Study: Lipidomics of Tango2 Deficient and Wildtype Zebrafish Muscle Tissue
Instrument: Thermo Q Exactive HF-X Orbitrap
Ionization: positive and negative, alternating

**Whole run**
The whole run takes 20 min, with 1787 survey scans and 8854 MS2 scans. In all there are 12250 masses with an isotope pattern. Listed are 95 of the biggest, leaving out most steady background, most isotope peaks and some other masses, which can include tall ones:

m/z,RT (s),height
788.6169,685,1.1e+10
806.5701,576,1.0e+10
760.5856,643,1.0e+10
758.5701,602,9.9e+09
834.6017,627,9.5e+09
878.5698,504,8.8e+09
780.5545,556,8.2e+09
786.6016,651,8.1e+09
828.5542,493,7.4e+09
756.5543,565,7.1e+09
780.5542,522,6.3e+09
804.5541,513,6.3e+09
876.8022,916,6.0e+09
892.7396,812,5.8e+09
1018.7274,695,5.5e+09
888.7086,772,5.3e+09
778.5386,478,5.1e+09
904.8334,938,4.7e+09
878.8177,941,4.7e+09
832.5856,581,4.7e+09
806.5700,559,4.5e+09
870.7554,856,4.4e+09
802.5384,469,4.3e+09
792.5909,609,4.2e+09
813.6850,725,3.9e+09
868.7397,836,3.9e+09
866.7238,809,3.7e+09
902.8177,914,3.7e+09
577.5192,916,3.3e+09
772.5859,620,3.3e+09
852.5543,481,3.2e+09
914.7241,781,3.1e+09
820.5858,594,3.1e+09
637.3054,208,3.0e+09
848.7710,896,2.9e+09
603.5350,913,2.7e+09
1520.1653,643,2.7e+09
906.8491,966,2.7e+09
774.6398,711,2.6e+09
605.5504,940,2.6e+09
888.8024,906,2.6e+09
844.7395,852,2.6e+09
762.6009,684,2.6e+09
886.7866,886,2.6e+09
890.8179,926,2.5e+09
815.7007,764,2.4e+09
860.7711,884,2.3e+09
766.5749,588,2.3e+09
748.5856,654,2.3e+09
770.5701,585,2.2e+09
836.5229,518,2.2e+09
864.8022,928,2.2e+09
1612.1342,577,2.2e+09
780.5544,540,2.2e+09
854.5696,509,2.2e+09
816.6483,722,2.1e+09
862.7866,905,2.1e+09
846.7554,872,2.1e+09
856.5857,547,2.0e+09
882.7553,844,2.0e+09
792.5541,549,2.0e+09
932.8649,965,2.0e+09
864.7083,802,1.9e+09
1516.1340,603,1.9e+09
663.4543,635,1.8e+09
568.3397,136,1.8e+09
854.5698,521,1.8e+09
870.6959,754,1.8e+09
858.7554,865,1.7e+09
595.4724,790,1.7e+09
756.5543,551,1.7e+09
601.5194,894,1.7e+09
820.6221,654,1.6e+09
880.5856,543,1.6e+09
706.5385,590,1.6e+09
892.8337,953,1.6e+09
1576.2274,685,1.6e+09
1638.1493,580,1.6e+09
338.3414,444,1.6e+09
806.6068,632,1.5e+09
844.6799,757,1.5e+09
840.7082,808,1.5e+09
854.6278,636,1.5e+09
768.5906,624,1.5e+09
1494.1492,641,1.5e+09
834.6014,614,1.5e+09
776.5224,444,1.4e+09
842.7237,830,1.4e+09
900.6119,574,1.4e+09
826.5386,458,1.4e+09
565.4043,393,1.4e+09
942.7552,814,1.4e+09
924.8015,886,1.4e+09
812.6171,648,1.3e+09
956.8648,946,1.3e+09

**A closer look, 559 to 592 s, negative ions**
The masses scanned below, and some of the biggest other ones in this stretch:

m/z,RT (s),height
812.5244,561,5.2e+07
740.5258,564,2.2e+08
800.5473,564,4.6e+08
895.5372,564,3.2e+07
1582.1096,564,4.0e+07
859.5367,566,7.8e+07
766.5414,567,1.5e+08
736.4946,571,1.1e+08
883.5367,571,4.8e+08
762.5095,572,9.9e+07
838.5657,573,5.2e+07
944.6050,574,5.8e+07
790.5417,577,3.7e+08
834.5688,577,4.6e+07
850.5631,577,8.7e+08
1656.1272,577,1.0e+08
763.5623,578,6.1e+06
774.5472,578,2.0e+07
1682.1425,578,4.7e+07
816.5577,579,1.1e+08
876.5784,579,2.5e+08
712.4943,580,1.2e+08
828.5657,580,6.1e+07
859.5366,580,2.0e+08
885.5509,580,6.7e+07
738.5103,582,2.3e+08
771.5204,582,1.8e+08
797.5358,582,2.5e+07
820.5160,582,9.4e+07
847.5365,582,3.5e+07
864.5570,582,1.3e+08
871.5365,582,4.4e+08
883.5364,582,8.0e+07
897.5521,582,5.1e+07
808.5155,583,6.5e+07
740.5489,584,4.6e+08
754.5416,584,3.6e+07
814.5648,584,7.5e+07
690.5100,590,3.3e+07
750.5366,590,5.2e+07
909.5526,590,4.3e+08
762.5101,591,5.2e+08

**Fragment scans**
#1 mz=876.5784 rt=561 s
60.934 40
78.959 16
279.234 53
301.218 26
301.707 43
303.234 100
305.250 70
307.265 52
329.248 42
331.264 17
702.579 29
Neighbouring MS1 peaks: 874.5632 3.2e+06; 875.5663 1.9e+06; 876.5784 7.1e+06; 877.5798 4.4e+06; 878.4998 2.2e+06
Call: Likely formula C48H82NO8P ([M+HCOO]-, ion C49H83NO10P-). Likely class: Glycerophospholipids.
Annotated peaks:
331.264 = C22H35O2-
307.265 = C20H35O2-
305.250 = C20H33O2-
303.234 = C20H31O2-
301.218 = C20H29O2-
279.234 = C18H31O2-
78.959 = O3P-

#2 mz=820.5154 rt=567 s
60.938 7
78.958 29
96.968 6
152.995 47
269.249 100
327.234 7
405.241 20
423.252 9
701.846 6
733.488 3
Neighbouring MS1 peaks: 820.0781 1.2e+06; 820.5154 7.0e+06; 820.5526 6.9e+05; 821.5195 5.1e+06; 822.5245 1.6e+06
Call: The ion is C45H75NO10P-. Likely class: Glycerophospholipids.
Annotated peaks:
423.252 = C20H40O7P-
327.234 = C22H31O2-
269.249 = C17H33O2-

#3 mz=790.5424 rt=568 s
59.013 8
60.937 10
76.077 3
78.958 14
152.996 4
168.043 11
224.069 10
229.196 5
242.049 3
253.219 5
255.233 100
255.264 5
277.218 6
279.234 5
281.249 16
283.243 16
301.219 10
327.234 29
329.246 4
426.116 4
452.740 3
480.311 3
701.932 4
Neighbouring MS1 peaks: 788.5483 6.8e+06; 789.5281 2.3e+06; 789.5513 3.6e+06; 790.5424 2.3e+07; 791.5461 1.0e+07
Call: Likely formula C45H78NO8P ([M-H]-, ion C45H77NO8P-). Likely class: Glycerophospholipids.
Ranked candidates for C45H78NO8P [M-H]-:
PE-NMe2(16:0/22:6(4Z,7Z,10Z,13Z,16Z,19Z)), CCC=CCC=CCC=CCC=CCC=CCC=CCCC(=O)OC(COC(=O)CCCCCCCCCCCCCCC)COP(=O)(O)OCCN(C)C (0.22)
PE-NMe2(22:6(4Z,7Z,10Z,13Z,16Z,19Z)/16:0), CCC=CCC=CCC=CCC=CCC=CCC=CCCC(=O)OCC(COP(=O)(O)OCCN(C)C)OC(=O)CCCCCCCCCCCCCCC (0.17)
not listed (0.61)
Annotated peaks:
327.234 = C22H31O2-
301.219 = C20H29O2-
283.243 = C21H31-
281.249 = C18H33O2-
279.234 = C18H31O2-
277.218 = C18H29O2-
255.233 = C16H31O2-
253.219 = C16H29O2-
168.043 = C8H8O4-•

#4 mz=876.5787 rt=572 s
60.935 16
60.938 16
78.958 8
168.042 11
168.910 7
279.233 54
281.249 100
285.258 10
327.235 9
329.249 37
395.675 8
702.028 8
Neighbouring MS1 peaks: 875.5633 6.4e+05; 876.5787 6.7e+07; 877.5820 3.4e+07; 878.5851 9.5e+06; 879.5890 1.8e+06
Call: Likely formula C48H82NO8P ([M+HCOO]-, ion C49H83NO10P-). Likely class: Glycerophospholipids.
Annotated peaks:
329.249 = C22H33O2-
327.235 = C22H31O2-
281.249 = C18H33O2-

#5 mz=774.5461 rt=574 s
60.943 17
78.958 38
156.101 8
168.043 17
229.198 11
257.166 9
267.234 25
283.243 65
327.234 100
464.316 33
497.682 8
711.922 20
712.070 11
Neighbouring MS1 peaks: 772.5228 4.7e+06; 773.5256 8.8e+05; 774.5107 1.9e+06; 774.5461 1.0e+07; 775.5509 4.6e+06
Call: Likely formula C45H78NO7P ([M-H]-, ion C45H77NO7P-). Likely class: Glycerophospholipids.
Annotated peaks:
464.316 = C23H47NO6P-
327.234 = C22H31O2-
283.243 = C21H31-
267.234 = C17H31O2-
229.198 = C17H25-
168.043 = C4H11NO4P-

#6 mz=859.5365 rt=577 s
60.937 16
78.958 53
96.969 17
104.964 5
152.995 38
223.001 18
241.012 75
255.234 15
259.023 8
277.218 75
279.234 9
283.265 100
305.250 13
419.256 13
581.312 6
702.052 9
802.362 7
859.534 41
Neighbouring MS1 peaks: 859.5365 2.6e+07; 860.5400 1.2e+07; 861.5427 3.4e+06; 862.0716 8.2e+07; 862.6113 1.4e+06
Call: The fragments point to phosphatidylinositol: PI 18:0_18:3, C45H81O13P, [M-H]-.
Annotated peaks:
859.534 = precursor
581.312 = C27H50O11P-
305.250 = C20H33O2-
283.265 = C18H35O2-
279.234 = C18H31O2-
277.218 = C18H29O2-
259.023 = C6H12O9P-
255.234 = C16H31O2-
223.001 = C6H8O7P-

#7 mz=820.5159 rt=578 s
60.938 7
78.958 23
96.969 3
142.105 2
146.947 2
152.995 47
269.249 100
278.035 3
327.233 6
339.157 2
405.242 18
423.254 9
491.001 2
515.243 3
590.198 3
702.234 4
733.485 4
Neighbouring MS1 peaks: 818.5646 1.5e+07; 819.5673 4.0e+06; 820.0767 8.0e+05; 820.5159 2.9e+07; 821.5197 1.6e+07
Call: Tentative composition C45H75NO10P-. This ion alone may not settle the call.
Annotated peaks:
423.254 = C20H40O7P-
405.242 = C20H38O6P-
327.233 = C15H36O5P-
269.249 = C17H33O2-

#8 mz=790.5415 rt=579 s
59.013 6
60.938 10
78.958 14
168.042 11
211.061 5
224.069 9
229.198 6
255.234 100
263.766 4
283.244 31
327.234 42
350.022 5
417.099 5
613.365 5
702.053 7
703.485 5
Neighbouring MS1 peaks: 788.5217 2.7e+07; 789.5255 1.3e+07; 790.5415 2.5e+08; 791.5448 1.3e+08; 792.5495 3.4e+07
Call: Likely formula C45H78NO8P ([M-H]-, ion C45H77NO8P-). Likely class: Glycerophospholipids.
Ranked candidates for C45H78NO8P [M-H]-:
PE-NMe2(16:0/22:6(4Z,7Z,10Z,13Z,16Z,19Z)), CCC=CCC=CCC=CCC=CCC=CCC=CCCC(=O)OC(COC(=O)CCCCCCCCCCCCCCC)COP(=O)(O)OCCN(C)C (0.22)
PE-NMe2(22:6(4Z,7Z,10Z,13Z,16Z,19Z)/16:0), CCC=CCC=CCC=CCC=CCC=CCC=CCCC(=O)OCC(COP(=O)(O)OCCN(C)C)OC(=O)CCCCCCCCCCCCCCC (0.17)
not listed (0.61)
Annotated peaks:
327.234 = C22H31O2-
283.244 = C21H31-
255.234 = C16H31O2-
229.198 = C17H25-
224.069 = C7H15NO5P-
211.061 = C10H11O5-

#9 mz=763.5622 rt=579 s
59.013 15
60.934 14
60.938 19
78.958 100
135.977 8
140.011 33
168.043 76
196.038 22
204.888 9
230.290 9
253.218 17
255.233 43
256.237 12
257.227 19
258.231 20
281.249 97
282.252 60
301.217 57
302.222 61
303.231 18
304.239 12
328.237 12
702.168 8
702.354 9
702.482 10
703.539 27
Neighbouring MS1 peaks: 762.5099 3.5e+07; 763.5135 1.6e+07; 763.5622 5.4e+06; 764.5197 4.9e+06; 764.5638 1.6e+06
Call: Tentative composition C40H80N2O9P-. The spectrum may be mixed.
Annotated peaks:
281.249 = C18H33O2-
255.233 = C16H31O2-
253.218 = C16H29O2-
196.038 = C5H11NO5P-
168.043 = C4H11NO4P-
140.011 = C6H4O4-•

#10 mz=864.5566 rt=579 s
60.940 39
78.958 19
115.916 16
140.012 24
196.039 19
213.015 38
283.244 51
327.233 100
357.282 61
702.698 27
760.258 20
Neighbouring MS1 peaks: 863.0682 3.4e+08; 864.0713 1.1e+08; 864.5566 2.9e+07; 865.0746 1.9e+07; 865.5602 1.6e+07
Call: Likely formula C51H80NO8P ([M-H]-, ion C51H79NO8P-). Likely class: Glycerophospholipids.
Annotated peaks:
357.282 = C24H37O2-
327.233 = C22H31O2-
283.244 = C21H31-
196.039 = C5H11NO5P-
140.012 = C2H7NO4P-

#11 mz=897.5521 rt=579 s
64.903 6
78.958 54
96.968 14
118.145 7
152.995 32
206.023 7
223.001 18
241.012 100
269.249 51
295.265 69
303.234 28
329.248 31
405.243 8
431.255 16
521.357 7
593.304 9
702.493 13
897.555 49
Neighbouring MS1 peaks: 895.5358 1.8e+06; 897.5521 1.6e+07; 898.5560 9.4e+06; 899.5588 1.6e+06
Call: Lipid: PI 39:5 (C48H83O13P, [M-H]-).
Annotated peaks:
897.555 = precursor
405.243 = C20H38O6P-
303.234 = C20H31O2-
295.265 = C19H35O2-
269.249 = C17H33O2-
241.012 = C6H10O8P-

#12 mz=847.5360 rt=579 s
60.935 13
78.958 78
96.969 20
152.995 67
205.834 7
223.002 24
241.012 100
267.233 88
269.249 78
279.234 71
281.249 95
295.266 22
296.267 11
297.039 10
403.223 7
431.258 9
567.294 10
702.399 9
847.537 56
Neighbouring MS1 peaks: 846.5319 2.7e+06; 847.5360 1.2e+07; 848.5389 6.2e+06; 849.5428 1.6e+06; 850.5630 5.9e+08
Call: PI 35:2, C44H81O13P, [M-H]-; phosphatidylinositol by its class-specific fragments. Only the total of carbons and double bonds is known.
Annotated peaks:
847.537 = precursor
431.258 = C22H40O6P-
297.039 = C9H14O9P-
295.266 = C19H35O2-
281.249 = C18H33O2-
279.234 = C18H31O2-
269.249 = C17H33O2-
241.012 = C6H10O8P-
223.002 = C6H8O7P-

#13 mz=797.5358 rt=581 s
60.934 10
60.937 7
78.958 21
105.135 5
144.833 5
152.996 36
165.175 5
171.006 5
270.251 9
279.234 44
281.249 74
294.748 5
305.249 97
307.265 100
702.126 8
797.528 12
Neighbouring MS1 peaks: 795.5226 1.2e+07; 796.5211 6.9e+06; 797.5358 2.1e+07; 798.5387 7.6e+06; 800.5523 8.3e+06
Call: Lipid: PG 38:4 (C44H79O10P, [M-H]-). Only the total of carbons and double bonds is known.
Annotated peaks:
797.528 = precursor
307.265 = C20H35O2-
305.249 = C20H33O2-
281.249 = C18H33O2-
279.234 = C18H31O2-
171.006 = C3H8O6P-
152.996 = C3H6O5P-

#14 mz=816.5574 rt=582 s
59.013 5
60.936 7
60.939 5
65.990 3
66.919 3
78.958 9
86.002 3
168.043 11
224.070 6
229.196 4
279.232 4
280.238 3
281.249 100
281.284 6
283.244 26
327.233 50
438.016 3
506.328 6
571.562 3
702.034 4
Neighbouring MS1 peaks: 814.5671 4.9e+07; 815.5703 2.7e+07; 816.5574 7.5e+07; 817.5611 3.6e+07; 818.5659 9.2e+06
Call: Likely formula C47H80NO8P ([M-H]-, ion C47H79NO8P-). Likely class: Glycerophospholipids.
Ranked candidates for C47H80NO8P [M-H]-:
CCC=CCC=CCC=CCC=CCC=CCC=CCCC(=O)OC(COC(=O)CCCCCCCC=CCCCCCCCC)COP(=O)(O)OCCN(C)C (0.17)
CCC=CCC=CCC=CCC=CCC=CCC=CCCC(=O)OCC(COP(=O)(O)OCCN(C)C)OC(=O)CCCCCCCC=CCCCCCCCC (0.13)
not listed (0.70)
Annotated peaks:
327.233 = C22H31O2-
283.244 = C21H31-
281.249 = C18H33O2-
224.070 = C7H15NO5P-
168.043 = C8H8O4-•

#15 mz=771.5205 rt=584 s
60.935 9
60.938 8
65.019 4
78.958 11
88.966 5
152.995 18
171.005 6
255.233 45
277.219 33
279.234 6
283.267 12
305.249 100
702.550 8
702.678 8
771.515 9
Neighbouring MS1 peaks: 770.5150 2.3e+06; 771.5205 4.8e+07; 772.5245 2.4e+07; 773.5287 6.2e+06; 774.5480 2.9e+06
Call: Level 3: PG 16:0_20:3 | C42H77O10P | [M-H]-.
Annotated peaks:
771.515 = precursor
283.267 = C18H35O2-
279.234 = C18H31O2-
277.219 = C18H29O2-
255.233 = C16H31O2-

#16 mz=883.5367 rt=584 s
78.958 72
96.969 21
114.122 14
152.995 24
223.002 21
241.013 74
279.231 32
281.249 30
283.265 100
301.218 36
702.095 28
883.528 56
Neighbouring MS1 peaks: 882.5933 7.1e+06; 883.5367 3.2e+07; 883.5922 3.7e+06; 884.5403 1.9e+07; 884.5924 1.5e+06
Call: PI 18:0_20:5, C47H81O13P, [M-H]-; phosphatidylinositol by its class-specific fragments. Double-bond positions are not determined.
Annotated peaks:
883.528 = precursor
301.218 = C20H29O2-
283.265 = C18H35O2-
241.013 = C6H10O8P-
223.002 = C6H8O7P-

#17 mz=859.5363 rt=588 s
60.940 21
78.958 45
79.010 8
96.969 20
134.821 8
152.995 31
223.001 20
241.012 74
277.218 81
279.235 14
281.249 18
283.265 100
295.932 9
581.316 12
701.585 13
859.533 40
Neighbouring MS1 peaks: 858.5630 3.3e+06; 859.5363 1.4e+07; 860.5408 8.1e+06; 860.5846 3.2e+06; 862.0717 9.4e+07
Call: Lipid: PI 18:0_18:3 (C45H81O13P, [M-H]-).
Annotated peaks:
859.533 = precursor
283.265 = C18H35O2-
281.249 = C18H33O2-
279.235 = C18H31O2-
277.218 = C18H29O2-
241.012 = C6H10O8P-

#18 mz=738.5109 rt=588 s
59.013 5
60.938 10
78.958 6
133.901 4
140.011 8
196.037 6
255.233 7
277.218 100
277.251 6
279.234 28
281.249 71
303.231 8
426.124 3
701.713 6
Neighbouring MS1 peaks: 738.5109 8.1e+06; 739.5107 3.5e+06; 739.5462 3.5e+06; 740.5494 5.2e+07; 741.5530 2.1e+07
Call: Fragments are those of a phosphatidylethanolamine. Mass fits PE 36:4, C41H74NO8P, as [M-H]-. Only the total of carbons and double bonds is known.
Annotated peaks:
281.249 = C18H33O2-
279.234 = C18H31O2-
277.218 = C18H29O2-

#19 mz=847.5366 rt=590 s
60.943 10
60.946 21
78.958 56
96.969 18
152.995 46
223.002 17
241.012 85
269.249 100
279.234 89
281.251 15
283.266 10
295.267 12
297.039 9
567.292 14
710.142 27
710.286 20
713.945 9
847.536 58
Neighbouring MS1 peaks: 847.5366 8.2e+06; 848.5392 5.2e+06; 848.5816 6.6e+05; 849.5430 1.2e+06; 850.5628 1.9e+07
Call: phosphatidylinositol; PI 17:0_18:2; C44H81O13P; [M-H]-. Double-bond positions are not determined.
Annotated peaks:
847.536 = precursor
297.039 = C9H14O9P-
283.266 = C18H35O2-
281.251 = C18H33O2-
279.234 = C18H31O2-
269.249 = C17H33O2-
241.012 = C6H10O8P-
223.002 = C6H8O7P-

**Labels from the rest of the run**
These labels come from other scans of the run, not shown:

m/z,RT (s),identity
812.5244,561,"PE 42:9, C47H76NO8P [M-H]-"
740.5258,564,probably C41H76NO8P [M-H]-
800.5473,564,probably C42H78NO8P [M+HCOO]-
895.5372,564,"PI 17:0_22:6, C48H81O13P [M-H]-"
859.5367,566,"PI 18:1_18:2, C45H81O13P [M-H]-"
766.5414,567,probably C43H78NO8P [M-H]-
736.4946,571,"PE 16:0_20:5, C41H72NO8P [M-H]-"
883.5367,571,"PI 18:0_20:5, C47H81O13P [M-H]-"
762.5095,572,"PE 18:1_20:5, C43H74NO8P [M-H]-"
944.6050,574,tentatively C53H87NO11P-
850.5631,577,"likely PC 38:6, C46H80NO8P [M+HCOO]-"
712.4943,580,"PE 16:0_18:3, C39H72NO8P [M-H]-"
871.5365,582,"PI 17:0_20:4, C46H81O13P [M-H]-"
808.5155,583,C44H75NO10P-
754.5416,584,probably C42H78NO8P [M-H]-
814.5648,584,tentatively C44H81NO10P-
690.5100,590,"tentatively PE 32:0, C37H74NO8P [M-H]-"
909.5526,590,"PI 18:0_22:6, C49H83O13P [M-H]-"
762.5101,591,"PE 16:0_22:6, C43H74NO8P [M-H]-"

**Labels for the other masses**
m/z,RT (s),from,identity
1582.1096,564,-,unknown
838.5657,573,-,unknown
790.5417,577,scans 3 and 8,probably C45H78NO8P [M-H]-
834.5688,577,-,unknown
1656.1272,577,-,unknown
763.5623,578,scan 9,tentatively C40H80N2O9P- (the spectrum may be mixed)
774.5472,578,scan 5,probably C45H78NO7P [M-H]-
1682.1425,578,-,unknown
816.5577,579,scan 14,probably C47H80NO8P [M-H]-
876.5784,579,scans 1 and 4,probably C48H82NO8P [M+HCOO]-
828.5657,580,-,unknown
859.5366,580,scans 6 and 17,"PI 18:0_18:3, C45H81O13P [M-H]-"
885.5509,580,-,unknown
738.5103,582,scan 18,"PE 36:4, C41H74NO8P [M-H]-"
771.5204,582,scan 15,"PG 16:0_20:3 or its isomer BMP, C42H77O10P [M-H]-"
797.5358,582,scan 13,"PG 38:4 or its isomer BMP, C44H79O10P [M-H]-"
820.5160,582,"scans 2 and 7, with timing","C45H75NO10P-, though it may just be [M-H+CH3COONa]- of the molecule that gives 738.5103 (PE 36:4)"
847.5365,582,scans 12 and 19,"PI 35:2, C44H81O13P [M-H]-"
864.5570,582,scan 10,probably C51H80NO8P [M-H]-
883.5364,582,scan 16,"PI 18:0_20:5, C47H81O13P [M-H]-"
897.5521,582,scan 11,"PI 39:5, C48H83O13P [M-H]-"
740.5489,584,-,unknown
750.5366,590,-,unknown